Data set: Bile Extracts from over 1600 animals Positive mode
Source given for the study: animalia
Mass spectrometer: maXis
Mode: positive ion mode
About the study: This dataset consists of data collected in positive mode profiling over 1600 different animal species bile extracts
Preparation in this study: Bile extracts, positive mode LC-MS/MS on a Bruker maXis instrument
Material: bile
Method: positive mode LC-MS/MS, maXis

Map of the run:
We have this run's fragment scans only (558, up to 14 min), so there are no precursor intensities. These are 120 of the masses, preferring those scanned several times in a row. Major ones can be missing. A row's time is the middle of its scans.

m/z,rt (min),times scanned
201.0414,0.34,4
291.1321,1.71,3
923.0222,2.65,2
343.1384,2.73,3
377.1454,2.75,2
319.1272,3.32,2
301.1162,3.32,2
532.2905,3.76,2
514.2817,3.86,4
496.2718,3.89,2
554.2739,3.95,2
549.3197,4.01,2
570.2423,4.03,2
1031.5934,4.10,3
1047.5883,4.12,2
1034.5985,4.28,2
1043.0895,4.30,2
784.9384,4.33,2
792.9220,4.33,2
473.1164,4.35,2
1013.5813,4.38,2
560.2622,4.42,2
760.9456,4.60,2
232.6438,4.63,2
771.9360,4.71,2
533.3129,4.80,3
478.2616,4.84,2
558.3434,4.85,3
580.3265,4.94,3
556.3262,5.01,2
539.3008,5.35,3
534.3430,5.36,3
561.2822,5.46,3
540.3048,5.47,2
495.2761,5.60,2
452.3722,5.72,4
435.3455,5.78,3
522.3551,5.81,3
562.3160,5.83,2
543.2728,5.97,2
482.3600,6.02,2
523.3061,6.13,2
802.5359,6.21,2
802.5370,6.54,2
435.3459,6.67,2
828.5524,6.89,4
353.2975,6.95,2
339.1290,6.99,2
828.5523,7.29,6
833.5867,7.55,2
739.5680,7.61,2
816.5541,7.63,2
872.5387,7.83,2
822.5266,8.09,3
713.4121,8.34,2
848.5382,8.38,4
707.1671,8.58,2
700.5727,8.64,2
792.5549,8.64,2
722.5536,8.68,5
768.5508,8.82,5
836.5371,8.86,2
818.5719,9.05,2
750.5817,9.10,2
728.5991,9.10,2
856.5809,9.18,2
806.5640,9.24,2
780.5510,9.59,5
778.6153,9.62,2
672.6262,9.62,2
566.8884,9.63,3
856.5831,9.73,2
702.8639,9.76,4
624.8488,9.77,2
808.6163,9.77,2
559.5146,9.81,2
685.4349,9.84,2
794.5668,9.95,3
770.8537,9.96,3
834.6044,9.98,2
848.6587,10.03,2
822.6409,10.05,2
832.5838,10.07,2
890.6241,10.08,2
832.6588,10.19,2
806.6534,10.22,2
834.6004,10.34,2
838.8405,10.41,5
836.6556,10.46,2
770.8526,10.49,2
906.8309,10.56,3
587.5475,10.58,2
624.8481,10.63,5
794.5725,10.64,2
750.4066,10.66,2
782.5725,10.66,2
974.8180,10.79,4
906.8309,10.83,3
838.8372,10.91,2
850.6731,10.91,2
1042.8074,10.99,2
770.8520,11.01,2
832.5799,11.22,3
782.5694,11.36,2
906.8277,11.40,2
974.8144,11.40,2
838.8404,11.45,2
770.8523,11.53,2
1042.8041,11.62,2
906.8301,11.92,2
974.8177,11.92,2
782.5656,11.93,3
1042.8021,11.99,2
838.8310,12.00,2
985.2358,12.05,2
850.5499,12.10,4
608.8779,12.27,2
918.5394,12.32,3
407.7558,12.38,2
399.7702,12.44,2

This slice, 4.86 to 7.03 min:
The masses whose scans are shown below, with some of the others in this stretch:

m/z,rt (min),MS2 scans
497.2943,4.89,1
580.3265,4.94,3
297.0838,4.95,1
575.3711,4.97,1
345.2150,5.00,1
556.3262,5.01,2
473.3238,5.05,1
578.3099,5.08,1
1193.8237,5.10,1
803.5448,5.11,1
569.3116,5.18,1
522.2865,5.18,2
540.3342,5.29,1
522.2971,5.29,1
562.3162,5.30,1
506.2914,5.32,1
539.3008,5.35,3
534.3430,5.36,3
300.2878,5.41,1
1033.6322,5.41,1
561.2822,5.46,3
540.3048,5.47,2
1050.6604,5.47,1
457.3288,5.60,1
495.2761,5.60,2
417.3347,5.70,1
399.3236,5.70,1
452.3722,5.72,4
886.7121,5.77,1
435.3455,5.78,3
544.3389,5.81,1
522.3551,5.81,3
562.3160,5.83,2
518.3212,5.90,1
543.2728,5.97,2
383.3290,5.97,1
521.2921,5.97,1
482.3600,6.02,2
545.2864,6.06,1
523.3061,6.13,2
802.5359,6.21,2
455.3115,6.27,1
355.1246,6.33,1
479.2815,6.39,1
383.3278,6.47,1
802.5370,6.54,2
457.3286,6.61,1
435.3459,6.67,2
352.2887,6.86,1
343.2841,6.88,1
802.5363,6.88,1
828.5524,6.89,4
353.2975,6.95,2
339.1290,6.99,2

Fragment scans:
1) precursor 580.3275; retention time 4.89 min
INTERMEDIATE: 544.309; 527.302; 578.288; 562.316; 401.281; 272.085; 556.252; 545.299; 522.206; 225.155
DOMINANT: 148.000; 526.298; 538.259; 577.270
Precursor loses H2O to 562.316, 2 H2O to 544.309, 3 H2O to 526.298. C29H51NNaO7S+; most likely C29H51NO7S as [M+Na]+. No structure assigned. Confidence 0.71. Class: Steroids and steroid derivatives.

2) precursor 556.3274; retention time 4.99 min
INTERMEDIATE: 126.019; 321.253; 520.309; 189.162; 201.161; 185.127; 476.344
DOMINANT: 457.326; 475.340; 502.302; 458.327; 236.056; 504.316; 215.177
Precursor loses 2 H2O to 520.309. C29H50NO7S+; most likely C29H49NO7S as [M+H]+. No structure assigned. This scan alone may not settle the call. Confidence 0.78.
Possible structures for C29H49NO7S [M+H]+ (probability):
- CC(C(=O)CCC(C)C1CCC2C3C(O)CC4CC(O)CCC4(C)C3CCC12C)C(=O)NCCS(=O)(=O)O (in silico): 0.20
- none of these: 0.80

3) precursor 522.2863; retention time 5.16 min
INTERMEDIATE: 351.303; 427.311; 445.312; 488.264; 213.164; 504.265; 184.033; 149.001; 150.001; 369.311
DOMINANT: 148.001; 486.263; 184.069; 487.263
Precursor loses 2 H2O to 486.263. Likely Taurodeoxycholic acid, CC(CCC(=O)NCCS(=O)(=O)O)C1CCC2C3CCC4CC(O)CCC4(C)C3CC(O)C12C or a close isomer (C26H45NO6S, [M+Na]+). Confidence 0.82.
Possible structures for C26H45NO6S [M+Na]+ (probability):
- Taurodeoxycholic acid, CC(CCC(=O)NCCS(=O)(=O)O)C1CCC2C3CCC4CC(O)CCC4(C)C3CC(O)C12C: 0.23
- Taurochenodeoxycholic acid, CC(CCC(=O)NCCS(=O)(=O)O)C1CCC2C3C(O)CC4CC(O)CCC4(C)C3CCC12C: 0.09
- CC(CCC(=O)NCCS(=O)(=O)O)C1CCC2C3C(O)CC4CCCCC4(C)C3CC(O)C12C: 0.06
- CC(CCC(=O)NCCS(=O)(=O)O)C1CCC2C1C(C)CC1C2C(O)CC2CC(O)CCC21C: 0.06
- none of these: 0.56

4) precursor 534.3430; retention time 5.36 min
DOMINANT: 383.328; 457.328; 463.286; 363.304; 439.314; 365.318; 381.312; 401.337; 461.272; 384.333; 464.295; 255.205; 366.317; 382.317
The ion is C27H52NO7S+. This scan alone may not settle the call.

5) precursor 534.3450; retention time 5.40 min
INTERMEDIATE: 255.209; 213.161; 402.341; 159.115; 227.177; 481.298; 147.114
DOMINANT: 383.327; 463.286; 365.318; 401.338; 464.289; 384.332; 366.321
Best ion formula, uncertain: C27H52NO7S+.

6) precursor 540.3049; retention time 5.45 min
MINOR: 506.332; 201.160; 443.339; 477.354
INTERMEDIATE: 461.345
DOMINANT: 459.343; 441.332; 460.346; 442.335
C27H48NaO7S+; most likely C27H48O7S as [M+Na]+. No structure assigned. The selected precursor is its M+1 isotope peak. Confidence 0.71.

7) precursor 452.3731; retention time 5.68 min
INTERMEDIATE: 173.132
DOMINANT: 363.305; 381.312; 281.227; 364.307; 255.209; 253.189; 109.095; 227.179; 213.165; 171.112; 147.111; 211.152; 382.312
Best ion formula, uncertain: C27H50NO4+. Much of the strong signal is not assigned to this ion.

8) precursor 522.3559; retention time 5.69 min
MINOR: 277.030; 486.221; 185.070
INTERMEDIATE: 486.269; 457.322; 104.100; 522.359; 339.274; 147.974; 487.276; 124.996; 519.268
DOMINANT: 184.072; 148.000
Best ion formula, uncertain: C26H53NO7P+. Confidence 0.56.

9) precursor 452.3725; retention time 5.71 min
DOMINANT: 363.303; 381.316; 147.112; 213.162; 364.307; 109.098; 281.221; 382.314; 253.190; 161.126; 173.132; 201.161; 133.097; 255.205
Best ion formula, uncertain: C27H50NO4+. This scan alone may not settle the call. Much of the strong signal is not assigned to this ion.

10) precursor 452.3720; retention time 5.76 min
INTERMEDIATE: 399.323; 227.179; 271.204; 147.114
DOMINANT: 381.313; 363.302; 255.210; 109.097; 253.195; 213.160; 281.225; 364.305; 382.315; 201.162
Best ion formula, uncertain: C27H50NO4+. This scan alone may not settle the call. Much of the strong signal is not assigned to this ion.

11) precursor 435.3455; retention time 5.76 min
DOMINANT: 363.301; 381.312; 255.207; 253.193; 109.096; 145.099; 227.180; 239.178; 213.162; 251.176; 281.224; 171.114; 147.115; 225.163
Precursor loses 3 H2O to 381.312. C27H47O4+; most likely C27H46O4 as [M+H]+. No structure assigned. Much of the strong signal is not assigned to this ion.

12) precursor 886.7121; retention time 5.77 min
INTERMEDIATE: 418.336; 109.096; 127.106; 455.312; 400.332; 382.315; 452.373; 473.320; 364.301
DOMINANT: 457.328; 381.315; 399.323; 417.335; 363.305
Comes out with scan 11, and the two masses fit one molecule, C27H46O4, as [M+H]+ there and [2M+NH4]+ here. The ion is then C54H96NO8+.

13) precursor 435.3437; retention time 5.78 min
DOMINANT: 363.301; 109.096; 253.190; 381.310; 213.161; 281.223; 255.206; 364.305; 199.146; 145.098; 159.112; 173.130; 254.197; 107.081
Precursor loses 3 H2O to 381.310. Tentatively 5beta-cholestane-3alpha,7alpha,12alpha,24,26-pentol, CC(CO)C(O)CCC(C)C1CCC2C3C(O)CC4CC(O)CCC4(C)C3CC(O)C12C or a related isomer (C27H48O5, [M+H-H2O]+). Much of the strong signal is not assigned to this ion.

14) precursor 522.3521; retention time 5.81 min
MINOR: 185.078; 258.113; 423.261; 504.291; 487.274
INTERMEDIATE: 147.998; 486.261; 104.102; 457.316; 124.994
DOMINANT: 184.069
The ion is C26H53NO7P+. Much of the strong signal is not assigned to this ion.

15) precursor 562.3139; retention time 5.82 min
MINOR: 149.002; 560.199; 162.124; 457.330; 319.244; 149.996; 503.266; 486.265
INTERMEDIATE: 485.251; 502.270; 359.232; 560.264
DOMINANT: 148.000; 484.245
Best ion formula, uncertain: C29H49NNaO6S+. This ion alone may not settle the call. Confidence 0.69.

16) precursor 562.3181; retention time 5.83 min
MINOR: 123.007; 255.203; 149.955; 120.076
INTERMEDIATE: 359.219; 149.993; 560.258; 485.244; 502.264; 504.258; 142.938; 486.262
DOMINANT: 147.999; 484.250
Best ion formula, uncertain: C29H49NNaO6S+. This ion alone may not settle the call. Confidence 0.59.

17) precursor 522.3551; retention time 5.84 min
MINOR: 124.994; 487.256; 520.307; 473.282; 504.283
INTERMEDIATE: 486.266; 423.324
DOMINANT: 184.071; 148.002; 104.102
The ion is C26H53NO7P+.

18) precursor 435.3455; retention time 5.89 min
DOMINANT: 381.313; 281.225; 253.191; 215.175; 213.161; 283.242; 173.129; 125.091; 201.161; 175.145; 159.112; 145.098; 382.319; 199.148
Precursor loses 3 H2O to 381.313. The ion is C27H47O4+. This scan alone may not settle the call. Much of the strong signal is not assigned to this ion.

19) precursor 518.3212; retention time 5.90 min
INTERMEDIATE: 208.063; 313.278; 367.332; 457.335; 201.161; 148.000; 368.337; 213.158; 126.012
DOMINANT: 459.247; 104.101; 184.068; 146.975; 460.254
Precursor loses C3H9N to 459.247. A weak lead: LPC 16:0, C24H50NO7P, [M+Na]+. Confidence 0.58.

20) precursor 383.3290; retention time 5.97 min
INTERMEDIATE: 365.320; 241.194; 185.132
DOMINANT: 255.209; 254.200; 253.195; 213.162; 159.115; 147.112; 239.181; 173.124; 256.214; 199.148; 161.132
Precursor loses H2O to 365.320. Best ion formula, uncertain: C27H43O+. Confidence 0.84.
Possible structures for C27H42O [M+H]+ (probability):
- 7-dehydrodesmosterol, CC(C)=CCCC(C)C1CCC2C3=CC=C4CC(O)CCC4(C)C3CCC21C: 0.25
- 5,7,22-Cholestatrien-3beta-ol, CC(C)CC=CC(C)C1CCC2C3=CC=C4CC(O)CCC4(C)C3CCC21C: 0.12
- C=C(C)CC=CC(C)C1CCC2C3CC=C4CC(O)CCC4(C)C3CCC12C: 0.06
- none of these: 0.57

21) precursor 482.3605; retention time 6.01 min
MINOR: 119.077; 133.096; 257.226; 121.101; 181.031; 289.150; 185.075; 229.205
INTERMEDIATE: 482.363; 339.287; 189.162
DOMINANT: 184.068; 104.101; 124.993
The ion is C24H53NO6P+. This scan alone may not settle the call. Much of the strong signal is not assigned to this ion.

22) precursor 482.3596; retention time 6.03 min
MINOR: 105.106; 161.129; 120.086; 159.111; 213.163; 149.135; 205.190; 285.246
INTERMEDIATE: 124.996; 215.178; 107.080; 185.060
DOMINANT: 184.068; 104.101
The ion is C24H53NO6P+. This scan alone may not settle the call. Much of the strong signal is not assigned to this ion.

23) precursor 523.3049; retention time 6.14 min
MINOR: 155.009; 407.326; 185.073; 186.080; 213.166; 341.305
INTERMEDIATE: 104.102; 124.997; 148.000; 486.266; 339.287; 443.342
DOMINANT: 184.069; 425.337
Best ion formula, uncertain: C27H48NaO6S+. Confidence 0.87. Class: Steroids and steroid derivatives. This scan alone may not settle the call.

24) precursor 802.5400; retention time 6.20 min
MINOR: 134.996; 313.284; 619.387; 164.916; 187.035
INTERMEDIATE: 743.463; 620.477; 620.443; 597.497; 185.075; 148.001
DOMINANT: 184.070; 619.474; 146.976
Precursor loses C3H9N to 743.463. Best ion formula, uncertain: C46H77NO8P+.

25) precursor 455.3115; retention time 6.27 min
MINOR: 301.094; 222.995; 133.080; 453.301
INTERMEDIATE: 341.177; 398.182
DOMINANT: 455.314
The ion is C29H43O4+. This scan alone may not settle the call.

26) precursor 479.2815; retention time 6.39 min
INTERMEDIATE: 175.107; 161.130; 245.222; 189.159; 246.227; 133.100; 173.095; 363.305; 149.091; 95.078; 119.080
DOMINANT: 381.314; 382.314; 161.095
Small ions: 149.091 C5H13N2O3+, 119.080 C4H11N2O2+. No formula scored well. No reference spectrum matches.

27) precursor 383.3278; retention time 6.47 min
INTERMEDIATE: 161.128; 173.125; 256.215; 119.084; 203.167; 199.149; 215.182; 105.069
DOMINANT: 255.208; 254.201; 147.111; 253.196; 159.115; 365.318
Precursor loses H2O to 365.318. Best ion formula, uncertain: C27H43O+. This scan alone may not settle the call. Confidence 0.89.
Possible structures for C27H42O [M+H]+ (probability):
- 7-dehydrodesmosterol, CC(C)=CCCC(C)C1CCC2C3=CC=C4CC(O)CCC4(C)C3CCC21C: 0.09
- CC(C)=CC=CC(C)C1CCC2C3CC=C4CC(O)CCC4(C)C3CCC12C: 0.07
- Cholesta-5,20,24-trien-3-ol, (3.beta.)-, C=C(CCC=C(C)C)C1CCC2C3CC=C4CC(O)CCC4(C)C3CCC12C: 0.03
- none of these: 0.81

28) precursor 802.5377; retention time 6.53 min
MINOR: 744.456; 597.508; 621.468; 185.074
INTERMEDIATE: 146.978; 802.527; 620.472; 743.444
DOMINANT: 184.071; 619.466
Best ion formula, uncertain: C46H77NO8P+.

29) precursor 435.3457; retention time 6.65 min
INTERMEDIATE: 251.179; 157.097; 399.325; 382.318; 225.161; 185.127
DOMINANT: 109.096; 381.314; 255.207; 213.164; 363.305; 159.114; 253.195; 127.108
Precursor loses 2 H2O to 399.325, 3 H2O to 381.314. The ion is C27H47O4+. This ion alone may not settle the call. Much of the strong signal is not assigned to this ion.

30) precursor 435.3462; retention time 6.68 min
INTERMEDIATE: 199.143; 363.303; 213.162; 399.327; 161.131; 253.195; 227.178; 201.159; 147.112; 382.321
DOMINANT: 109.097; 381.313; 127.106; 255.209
Precursor loses 2 H2O to 399.327, 3 H2O to 381.313. The ion is C27H47O4+. This scan alone may not settle the call. Much of the strong signal is not assigned to this ion.

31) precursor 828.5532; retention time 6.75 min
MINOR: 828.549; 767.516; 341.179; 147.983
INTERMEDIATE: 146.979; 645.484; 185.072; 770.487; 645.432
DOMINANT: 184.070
Best ion formula, uncertain: C46H80NNaO8P+. This scan alone may not settle the call. Confidence 0.87.

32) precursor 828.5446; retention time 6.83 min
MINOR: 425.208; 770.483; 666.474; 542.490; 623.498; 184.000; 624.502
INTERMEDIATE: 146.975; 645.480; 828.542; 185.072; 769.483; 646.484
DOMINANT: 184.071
Best ion formula, uncertain: C46H80NNaO8P+. Confidence 0.85.

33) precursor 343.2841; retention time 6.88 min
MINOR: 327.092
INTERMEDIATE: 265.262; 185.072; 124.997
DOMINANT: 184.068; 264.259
Best ion formula, uncertain: C20H39O4+. This scan alone may not settle the call. Much of the strong signal is not assigned to this ion.

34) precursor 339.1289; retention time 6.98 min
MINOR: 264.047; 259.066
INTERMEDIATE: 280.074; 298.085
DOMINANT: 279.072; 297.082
Precursor loses C3H6 to 297.082. Best ion formula, uncertain: C17H18F3N2O2+. Confidence 0.65.
Possible structures for C17H17F3N2O2 [M+H]+ (probability):
- Cc1c(Nc2ncccc2C(=O)OC(C)C)cccc1C(F)(F)F: 0.24
- none of these: 0.76

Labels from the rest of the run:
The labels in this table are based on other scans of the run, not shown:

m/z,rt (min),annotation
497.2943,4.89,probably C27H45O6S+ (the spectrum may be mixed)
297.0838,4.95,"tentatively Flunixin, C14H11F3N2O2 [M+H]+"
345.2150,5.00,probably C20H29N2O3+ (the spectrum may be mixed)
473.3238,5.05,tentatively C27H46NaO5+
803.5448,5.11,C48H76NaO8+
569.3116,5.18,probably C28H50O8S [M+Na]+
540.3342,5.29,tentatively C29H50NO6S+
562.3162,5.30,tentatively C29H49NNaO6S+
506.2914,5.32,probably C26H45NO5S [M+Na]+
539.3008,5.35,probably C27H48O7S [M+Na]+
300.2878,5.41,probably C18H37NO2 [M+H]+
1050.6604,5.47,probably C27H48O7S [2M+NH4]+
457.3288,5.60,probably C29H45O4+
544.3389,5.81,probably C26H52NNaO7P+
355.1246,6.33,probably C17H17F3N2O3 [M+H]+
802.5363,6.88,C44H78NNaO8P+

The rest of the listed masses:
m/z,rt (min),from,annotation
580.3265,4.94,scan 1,probably C29H51NO7S [M+Na]+
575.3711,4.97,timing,probably [M+NH4]+ of the molecule that gives 580.3265 (C29H51NO7S)
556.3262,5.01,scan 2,probably C29H49NO7S [M+H]+
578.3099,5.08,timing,probably [M+Na]+ of the molecule that gives 556.3262 (C29H49NO7S)
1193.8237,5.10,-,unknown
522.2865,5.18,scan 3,"likely Taurodeoxycholic acid or an isomer, C26H45NO6S [M+Na]+"
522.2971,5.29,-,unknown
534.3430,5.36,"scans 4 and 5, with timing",probably [M+NH4]+ of the molecule that gives 539.3008 (C27H48O7S)
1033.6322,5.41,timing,probably [2M+H]+ of the molecule that gives 1050.6604 (C27H48O7S)
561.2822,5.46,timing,probably [M+2Na-H]+ of the molecule that gives 1050.6604 (C27H48O7S)
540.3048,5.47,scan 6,perhaps an isotope peak of C27H48NaO7S+
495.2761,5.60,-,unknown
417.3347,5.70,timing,probably [M+H-H2O]+ of the molecule that gives 886.7121 (C27H46O4)
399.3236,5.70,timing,probably [M+H-2H2O]+ of the molecule that gives 886.7121 (C27H46O4)
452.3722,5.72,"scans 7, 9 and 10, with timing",probably [M+NH4]+ of the molecule that gives 886.7121 (C27H46O4)
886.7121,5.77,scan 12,probably C27H46O4 [2M+NH4]+
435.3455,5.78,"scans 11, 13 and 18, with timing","tentatively 5beta-cholestane-3alpha,7alpha,12alpha,24,26-pentol or an isomer, C27H48O5 [M+H-H2O]+ (the spectrum may be mixed), though it may just be [M+H]+ of the molecule that gives 886.7121 (C27H46O4)"
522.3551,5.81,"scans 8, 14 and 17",tentatively C26H53NO7P+
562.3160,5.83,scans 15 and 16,tentatively C29H49NNaO6S+
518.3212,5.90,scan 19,"tentatively LPC 16:0, C24H50NO7P [M+Na]+"
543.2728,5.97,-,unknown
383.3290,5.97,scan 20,tentatively C27H43O+
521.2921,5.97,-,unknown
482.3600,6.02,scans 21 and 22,probably C24H53NO6P+ (the spectrum may be mixed)
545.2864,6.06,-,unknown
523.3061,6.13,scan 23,tentatively C27H48NaO6S+
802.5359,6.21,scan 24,tentatively C46H77NO8P+
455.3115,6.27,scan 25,probably C29H43O4+
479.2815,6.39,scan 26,unknown
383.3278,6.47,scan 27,tentatively C27H43O+
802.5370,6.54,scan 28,tentatively C46H77NO8P+
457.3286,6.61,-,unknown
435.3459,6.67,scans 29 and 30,probably C27H47O4+ (the spectrum may be mixed)
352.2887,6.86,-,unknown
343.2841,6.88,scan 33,tentatively C20H39O4+ (the spectrum may be mixed)
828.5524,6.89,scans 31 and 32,tentatively C46H80NNaO8P+
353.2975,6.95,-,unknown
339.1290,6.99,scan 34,tentatively C17H18F3N2O2+

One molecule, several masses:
- At 4.94 min, 2 masses probably come from one molecule, C29H51NO7S: 580.3265 [M+Na]+ and 575.3711 [M+NH4]+.
- At 5.01 min, 2 masses probably come from one molecule, C29H49NO7S: 556.3262 [M+H]+ and 578.3099 [M+Na]+.
- At 5.35 min, 2 masses probably come from one molecule, C27H48O7S: 539.3008 [M+Na]+ and 534.3430 [M+NH4]+.
- At 5.47 min, 3 masses probably come from one molecule, C27H48O7S: 1050.6604 [2M+NH4]+, 561.2822 [M+2Na-H]+ and 1033.6322 [2M+H]+.
- At 5.77 min, 4 masses probably come from one molecule, C27H46O4: 886.7121 [2M+NH4]+, 452.3722 [M+NH4]+, 417.3347 [M+H-H2O]+ and 399.3236 [M+H-2H2O]+.